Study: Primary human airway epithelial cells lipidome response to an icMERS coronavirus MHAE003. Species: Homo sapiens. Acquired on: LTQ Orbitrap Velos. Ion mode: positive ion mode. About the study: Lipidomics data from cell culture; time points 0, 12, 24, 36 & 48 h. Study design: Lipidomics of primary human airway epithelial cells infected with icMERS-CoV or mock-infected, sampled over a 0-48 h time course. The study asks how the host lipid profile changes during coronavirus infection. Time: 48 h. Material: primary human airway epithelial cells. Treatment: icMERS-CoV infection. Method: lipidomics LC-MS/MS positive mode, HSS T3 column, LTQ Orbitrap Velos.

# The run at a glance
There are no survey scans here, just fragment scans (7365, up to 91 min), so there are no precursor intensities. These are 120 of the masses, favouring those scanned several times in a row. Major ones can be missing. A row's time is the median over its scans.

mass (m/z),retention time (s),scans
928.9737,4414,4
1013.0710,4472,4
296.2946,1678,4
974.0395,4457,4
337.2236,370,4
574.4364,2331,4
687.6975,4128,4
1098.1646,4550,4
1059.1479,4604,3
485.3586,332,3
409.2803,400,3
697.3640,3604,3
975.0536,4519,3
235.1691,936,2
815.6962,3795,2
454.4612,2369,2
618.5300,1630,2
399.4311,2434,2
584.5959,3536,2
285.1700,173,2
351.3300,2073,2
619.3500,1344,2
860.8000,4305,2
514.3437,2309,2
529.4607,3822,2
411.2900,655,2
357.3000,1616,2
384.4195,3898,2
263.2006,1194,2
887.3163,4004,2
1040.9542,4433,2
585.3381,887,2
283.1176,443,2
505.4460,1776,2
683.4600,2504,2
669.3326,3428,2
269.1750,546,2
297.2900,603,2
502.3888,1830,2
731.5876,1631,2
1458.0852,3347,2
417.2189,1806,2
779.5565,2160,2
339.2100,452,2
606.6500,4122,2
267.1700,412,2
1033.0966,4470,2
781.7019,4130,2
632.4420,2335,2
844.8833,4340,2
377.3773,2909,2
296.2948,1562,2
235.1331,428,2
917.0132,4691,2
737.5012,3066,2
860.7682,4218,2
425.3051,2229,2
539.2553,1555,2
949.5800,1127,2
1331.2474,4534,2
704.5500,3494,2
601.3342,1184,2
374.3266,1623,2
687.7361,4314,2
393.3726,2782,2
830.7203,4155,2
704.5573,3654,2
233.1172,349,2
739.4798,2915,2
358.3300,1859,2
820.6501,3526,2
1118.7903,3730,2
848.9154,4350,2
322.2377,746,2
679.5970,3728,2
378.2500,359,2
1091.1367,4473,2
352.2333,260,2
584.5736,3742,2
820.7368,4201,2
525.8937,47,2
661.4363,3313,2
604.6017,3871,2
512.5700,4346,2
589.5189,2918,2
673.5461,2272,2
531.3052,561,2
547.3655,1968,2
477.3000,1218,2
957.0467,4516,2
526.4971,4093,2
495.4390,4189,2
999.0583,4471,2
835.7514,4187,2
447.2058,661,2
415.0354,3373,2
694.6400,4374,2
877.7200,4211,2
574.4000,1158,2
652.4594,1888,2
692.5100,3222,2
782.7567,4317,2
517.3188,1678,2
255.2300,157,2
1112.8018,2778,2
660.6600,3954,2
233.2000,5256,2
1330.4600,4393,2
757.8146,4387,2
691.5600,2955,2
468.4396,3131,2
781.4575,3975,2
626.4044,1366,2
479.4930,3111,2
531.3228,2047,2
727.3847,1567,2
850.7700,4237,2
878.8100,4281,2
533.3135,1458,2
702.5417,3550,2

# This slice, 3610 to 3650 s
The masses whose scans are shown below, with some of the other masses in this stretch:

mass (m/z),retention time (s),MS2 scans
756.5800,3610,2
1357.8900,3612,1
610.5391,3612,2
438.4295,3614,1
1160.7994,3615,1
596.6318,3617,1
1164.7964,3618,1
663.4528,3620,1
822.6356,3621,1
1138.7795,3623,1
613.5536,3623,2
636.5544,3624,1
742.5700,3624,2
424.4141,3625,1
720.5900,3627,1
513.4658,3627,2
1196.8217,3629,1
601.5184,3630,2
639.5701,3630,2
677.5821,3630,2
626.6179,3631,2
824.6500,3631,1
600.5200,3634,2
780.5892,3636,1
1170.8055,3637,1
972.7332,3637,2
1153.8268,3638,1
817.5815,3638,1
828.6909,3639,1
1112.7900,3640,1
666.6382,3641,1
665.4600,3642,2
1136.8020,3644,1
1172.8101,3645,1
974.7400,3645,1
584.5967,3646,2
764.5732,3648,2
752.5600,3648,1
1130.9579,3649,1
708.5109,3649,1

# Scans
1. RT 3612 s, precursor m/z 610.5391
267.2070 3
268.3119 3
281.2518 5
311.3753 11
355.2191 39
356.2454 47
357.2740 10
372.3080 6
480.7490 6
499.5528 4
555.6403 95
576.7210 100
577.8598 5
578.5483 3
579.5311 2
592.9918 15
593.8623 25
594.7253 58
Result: Likely siloxane background ion. This scan alone may not settle the call.

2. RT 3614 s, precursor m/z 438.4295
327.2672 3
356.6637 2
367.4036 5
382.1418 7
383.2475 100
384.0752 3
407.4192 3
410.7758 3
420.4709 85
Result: Best ion formula, uncertain: C28H56NO2+. This scan alone may not settle the call. Some main peaks are unassigned, so the spectrum may be mixed.

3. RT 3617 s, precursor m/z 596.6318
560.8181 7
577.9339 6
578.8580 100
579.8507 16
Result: Best ion formula, uncertain: C39H82NO2+. This scan alone may not settle the call.

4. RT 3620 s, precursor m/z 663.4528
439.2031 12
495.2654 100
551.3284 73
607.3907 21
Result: [M+H]+ of C42H63O4P, probably Tris(2,4-di-tert-butylphenyl)phosphate, CC(C)(C)c1ccc(OP(=O)(Oc2ccc(C(C)(C)C)cc2C(C)(C)C)Oc2ccc(C(C)(C)C)cc2C(C)(C)C)c(C(C)(C)C)c1. Likely class: Organic phosphoric acids and derivatives.
Structure candidates for C42H63O4P [M+H]+, most likely first: Tris(2,4-di-tert-butylphenyl)phosphate, CC(C)(C)c1ccc(OP(=O)(Oc2ccc(C(C)(C)C)cc2C(C)(C)C)Oc2ccc(C(C)(C)C)cc2C(C)(C)C)c(C(C)(C)C)c1, p=0.80; tris(3,5-ditert-butylphenyl) phosphate, CC(C)(C)c1cc(OP(=O)(Oc2cc(C(C)(C)C)cc(C(C)(C)C)c2)Oc2cc(C(C)(C)C)cc(C(C)(C)C)c2)cc(C(C)(C)C)c1, p=0.04; not listed, p=0.16
Peaks: 607.3907 C38H56O4P+ loss of C4H8; 551.3284 C34H48O4P+; 495.2654 C30H40O4P+; 439.2031 C26H32O4P+

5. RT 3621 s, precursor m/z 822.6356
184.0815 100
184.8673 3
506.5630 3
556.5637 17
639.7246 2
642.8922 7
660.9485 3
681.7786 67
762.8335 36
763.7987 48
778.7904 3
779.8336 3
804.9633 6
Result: Best ion formula, uncertain: C48H89NO7P+. Some main peaks are unassigned, so the spectrum may be mixed.

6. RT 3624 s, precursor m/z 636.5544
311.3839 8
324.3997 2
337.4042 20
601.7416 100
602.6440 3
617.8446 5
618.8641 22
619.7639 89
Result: Ion formula C39H74NO5+; adduct and structure open. This scan alone may not settle the call. Some main peaks are unassigned, so the spectrum may be mixed.

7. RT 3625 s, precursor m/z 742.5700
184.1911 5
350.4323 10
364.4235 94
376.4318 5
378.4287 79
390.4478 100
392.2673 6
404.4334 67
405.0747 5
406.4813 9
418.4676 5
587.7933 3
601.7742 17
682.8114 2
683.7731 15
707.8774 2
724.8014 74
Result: Ion formula C42H81NO7P+; adduct and structure open. This scan alone may not settle the call. Some main peaks are unassigned, so the spectrum may be mixed.

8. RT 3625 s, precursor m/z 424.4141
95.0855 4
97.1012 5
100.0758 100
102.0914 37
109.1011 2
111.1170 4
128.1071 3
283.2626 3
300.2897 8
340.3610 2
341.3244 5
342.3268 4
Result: C27H54NO2+; most likely C27H53NO2 as [M+H]+. No structure assigned.
Peaks: 300.2897 C18H38NO2+; 111.1170 C8H15+; 102.0914 C5H12NO+; 100.0758 C5H10NO+; 97.1012 C7H13+

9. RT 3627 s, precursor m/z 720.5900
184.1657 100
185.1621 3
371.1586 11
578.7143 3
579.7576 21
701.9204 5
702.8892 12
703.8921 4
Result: Best ion formula, uncertain: C40H83NO7P+. Some main peaks are unassigned, so the spectrum may be mixed.

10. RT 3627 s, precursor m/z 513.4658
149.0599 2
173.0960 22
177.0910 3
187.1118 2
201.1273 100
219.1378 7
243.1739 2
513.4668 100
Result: Level 4: C35H60O2 | [M+H]+.
Peaks: 513.4668 precursor; 219.1378 C14H19O2+; 201.1273 C14H17O+; 173.0960 C12H13O+

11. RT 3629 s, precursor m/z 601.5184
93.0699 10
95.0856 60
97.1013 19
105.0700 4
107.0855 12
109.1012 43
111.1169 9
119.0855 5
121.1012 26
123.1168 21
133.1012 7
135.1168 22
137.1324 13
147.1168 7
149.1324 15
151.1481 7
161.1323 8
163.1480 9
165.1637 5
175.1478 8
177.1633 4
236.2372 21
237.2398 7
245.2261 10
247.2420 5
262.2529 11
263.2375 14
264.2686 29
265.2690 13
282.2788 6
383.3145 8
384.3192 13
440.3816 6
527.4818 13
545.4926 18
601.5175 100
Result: C39H69O4+; most likely C39H70O5 as [M+H-H2O]+. No structure assigned.
Peaks: 601.5175 precursor; 545.4926 C36H65O3+ loss of C3H4O; 527.4818 C36H63O2+ loss of C3H6O2; 383.3145 C23H43O4+; 263.2375 C18H31O+; 247.2420 C18H31+; 245.2261 C18H29+; 177.1633 C13H21+; 175.1478 C13H19+; 165.1637 C12H21+; 163.1480 C12H19+; 161.1323 C12H17+; 151.1481 C11H19+; 149.1324 C11H17+; 147.1168 C11H15+; 137.1324 C10H17+; 135.1168 C10H15+; 133.1012 C10H13+; 123.1168 C9H15+; 121.1012 C9H13+; 119.0855 C9H11+; 111.1169 C8H15+; 109.1012 C8H13+; 107.0855 C8H11+; 105.0700 C8H9+; 97.1013 C7H13+; 95.0856 C7H11+; 93.0699 C7H9+

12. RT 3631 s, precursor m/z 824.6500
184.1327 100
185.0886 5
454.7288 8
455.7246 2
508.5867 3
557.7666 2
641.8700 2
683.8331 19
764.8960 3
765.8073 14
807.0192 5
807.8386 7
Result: C48H91NO7P+; most likely C48H90NO7P as [M+H]+. No structure assigned. This scan alone may not settle the call.
Peaks: 184.1327 C10H18NO2+

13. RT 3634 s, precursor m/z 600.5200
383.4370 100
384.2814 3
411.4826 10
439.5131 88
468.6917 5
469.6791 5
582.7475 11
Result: Ion formula C35H70NO6+; adduct and structure open. This scan alone may not settle the call.

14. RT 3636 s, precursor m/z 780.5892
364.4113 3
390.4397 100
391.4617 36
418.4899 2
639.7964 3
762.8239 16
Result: Best ion formula, uncertain: C45H83NO7P+. This scan alone may not settle the call. Some main peaks are unassigned, so the spectrum may be mixed.

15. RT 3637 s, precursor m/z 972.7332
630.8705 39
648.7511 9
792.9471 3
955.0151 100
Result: Ion formula C54H102NO13+; adduct and structure open. This scan alone may not settle the call. Some main peaks are unassigned, so the spectrum may be mixed.

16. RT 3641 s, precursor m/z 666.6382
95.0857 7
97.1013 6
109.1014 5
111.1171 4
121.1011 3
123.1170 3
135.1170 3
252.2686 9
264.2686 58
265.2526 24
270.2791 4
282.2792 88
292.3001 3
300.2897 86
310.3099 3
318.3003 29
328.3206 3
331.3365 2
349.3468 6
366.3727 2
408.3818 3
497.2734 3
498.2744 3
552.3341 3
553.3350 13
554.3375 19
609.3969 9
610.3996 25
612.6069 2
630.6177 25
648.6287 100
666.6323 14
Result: C42H84NO4+; most likely C42H83NO4 as [M+H]+. No structure assigned.
Peaks: 666.6323 precursor; 648.6287 C42H82NO3+ loss of H2O; 630.6177 C42H80NO2+ loss of 2 H2O; 349.3468 C24H45O+; 318.3003 C18H40NO3+; 300.2897 C18H38NO2+; 282.2792 C18H36NO+; 265.2526 C18H33O+; 264.2686 C18H34N+; 252.2686 C17H34N+; 109.1014 C8H13+; 97.1013 C7H13+; 95.0857 C7H11+

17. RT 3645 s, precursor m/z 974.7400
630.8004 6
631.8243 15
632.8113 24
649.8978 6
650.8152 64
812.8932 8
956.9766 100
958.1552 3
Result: Best ion formula, uncertain: C54H102NO13+. The selected precursor is its M+2 isotope peak.

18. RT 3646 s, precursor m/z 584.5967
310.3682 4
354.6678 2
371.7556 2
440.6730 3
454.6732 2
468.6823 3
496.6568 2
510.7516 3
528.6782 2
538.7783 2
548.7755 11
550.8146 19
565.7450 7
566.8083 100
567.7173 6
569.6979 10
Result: Best ion formula, uncertain: C37H78NO3+. This scan alone may not settle the call.

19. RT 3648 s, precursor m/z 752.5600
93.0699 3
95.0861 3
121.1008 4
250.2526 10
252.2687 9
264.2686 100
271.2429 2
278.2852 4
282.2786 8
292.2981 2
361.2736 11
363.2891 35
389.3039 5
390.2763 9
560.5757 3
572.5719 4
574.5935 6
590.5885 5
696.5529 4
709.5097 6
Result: Best ion formula, uncertain: C43H79NO7P+.
Peaks: 590.5885 C39H76NO2+; 574.5935 C39H76NO+; 390.2763 C20H41NO4P+; 389.3039 C25H41O3+; 363.2891 C23H39O3+; 361.2736 C23H37O3+; 282.2786 C18H36NO+; 264.2686 C18H34N+; 252.2687 C17H34N+; 250.2526 C17H32N+

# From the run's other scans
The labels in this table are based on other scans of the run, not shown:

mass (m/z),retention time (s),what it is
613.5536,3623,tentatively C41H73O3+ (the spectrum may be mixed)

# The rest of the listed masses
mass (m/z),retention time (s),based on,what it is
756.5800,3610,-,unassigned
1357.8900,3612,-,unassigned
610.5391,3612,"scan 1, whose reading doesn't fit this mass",unassigned
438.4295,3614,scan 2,tentatively C28H56NO2+ (the spectrum may be mixed)
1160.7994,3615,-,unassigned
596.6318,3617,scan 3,tentatively C39H82NO2+
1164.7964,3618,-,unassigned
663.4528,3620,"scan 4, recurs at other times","likely Tris(2,4-di-tert-butylphenyl)phosphate, C42H63O4P [M+H]+, usually a lab contaminant (perhaps background, or a peak's tail)"
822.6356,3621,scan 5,tentatively C48H89NO7P+ (the spectrum may be mixed)
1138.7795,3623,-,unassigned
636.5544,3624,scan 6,probably C39H74NO5+ (the spectrum may be mixed)
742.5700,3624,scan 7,probably C42H81NO7P+ (the spectrum may be mixed)
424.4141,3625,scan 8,probably C27H53NO2 [M+H]+
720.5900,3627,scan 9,tentatively C40H83NO7P+ (the spectrum may be mixed)
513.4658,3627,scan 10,probably C35H60O2 [M+H]+
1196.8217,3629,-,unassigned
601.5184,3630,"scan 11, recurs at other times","probably C39H70O5 [M+H-H2O]+ (perhaps background, or a peak's tail)"
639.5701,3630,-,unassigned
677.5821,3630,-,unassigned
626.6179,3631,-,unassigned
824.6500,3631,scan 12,probably C48H90NO7P [M+H]+
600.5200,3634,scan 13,probably C35H70NO6+
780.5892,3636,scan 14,tentatively C45H83NO7P+ (the spectrum may be mixed)
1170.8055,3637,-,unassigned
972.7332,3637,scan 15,probably C54H102NO13+ (the spectrum may be mixed)
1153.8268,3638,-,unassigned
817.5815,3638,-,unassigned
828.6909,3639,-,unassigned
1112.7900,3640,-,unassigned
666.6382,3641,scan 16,probably C42H83NO4 [M+H]+
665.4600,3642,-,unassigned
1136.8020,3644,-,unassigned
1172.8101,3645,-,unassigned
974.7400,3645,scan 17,perhaps an isotope peak of C54H102NO13+
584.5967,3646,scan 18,tentatively C37H78NO3+
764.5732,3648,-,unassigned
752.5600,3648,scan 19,tentatively C43H79NO7P+
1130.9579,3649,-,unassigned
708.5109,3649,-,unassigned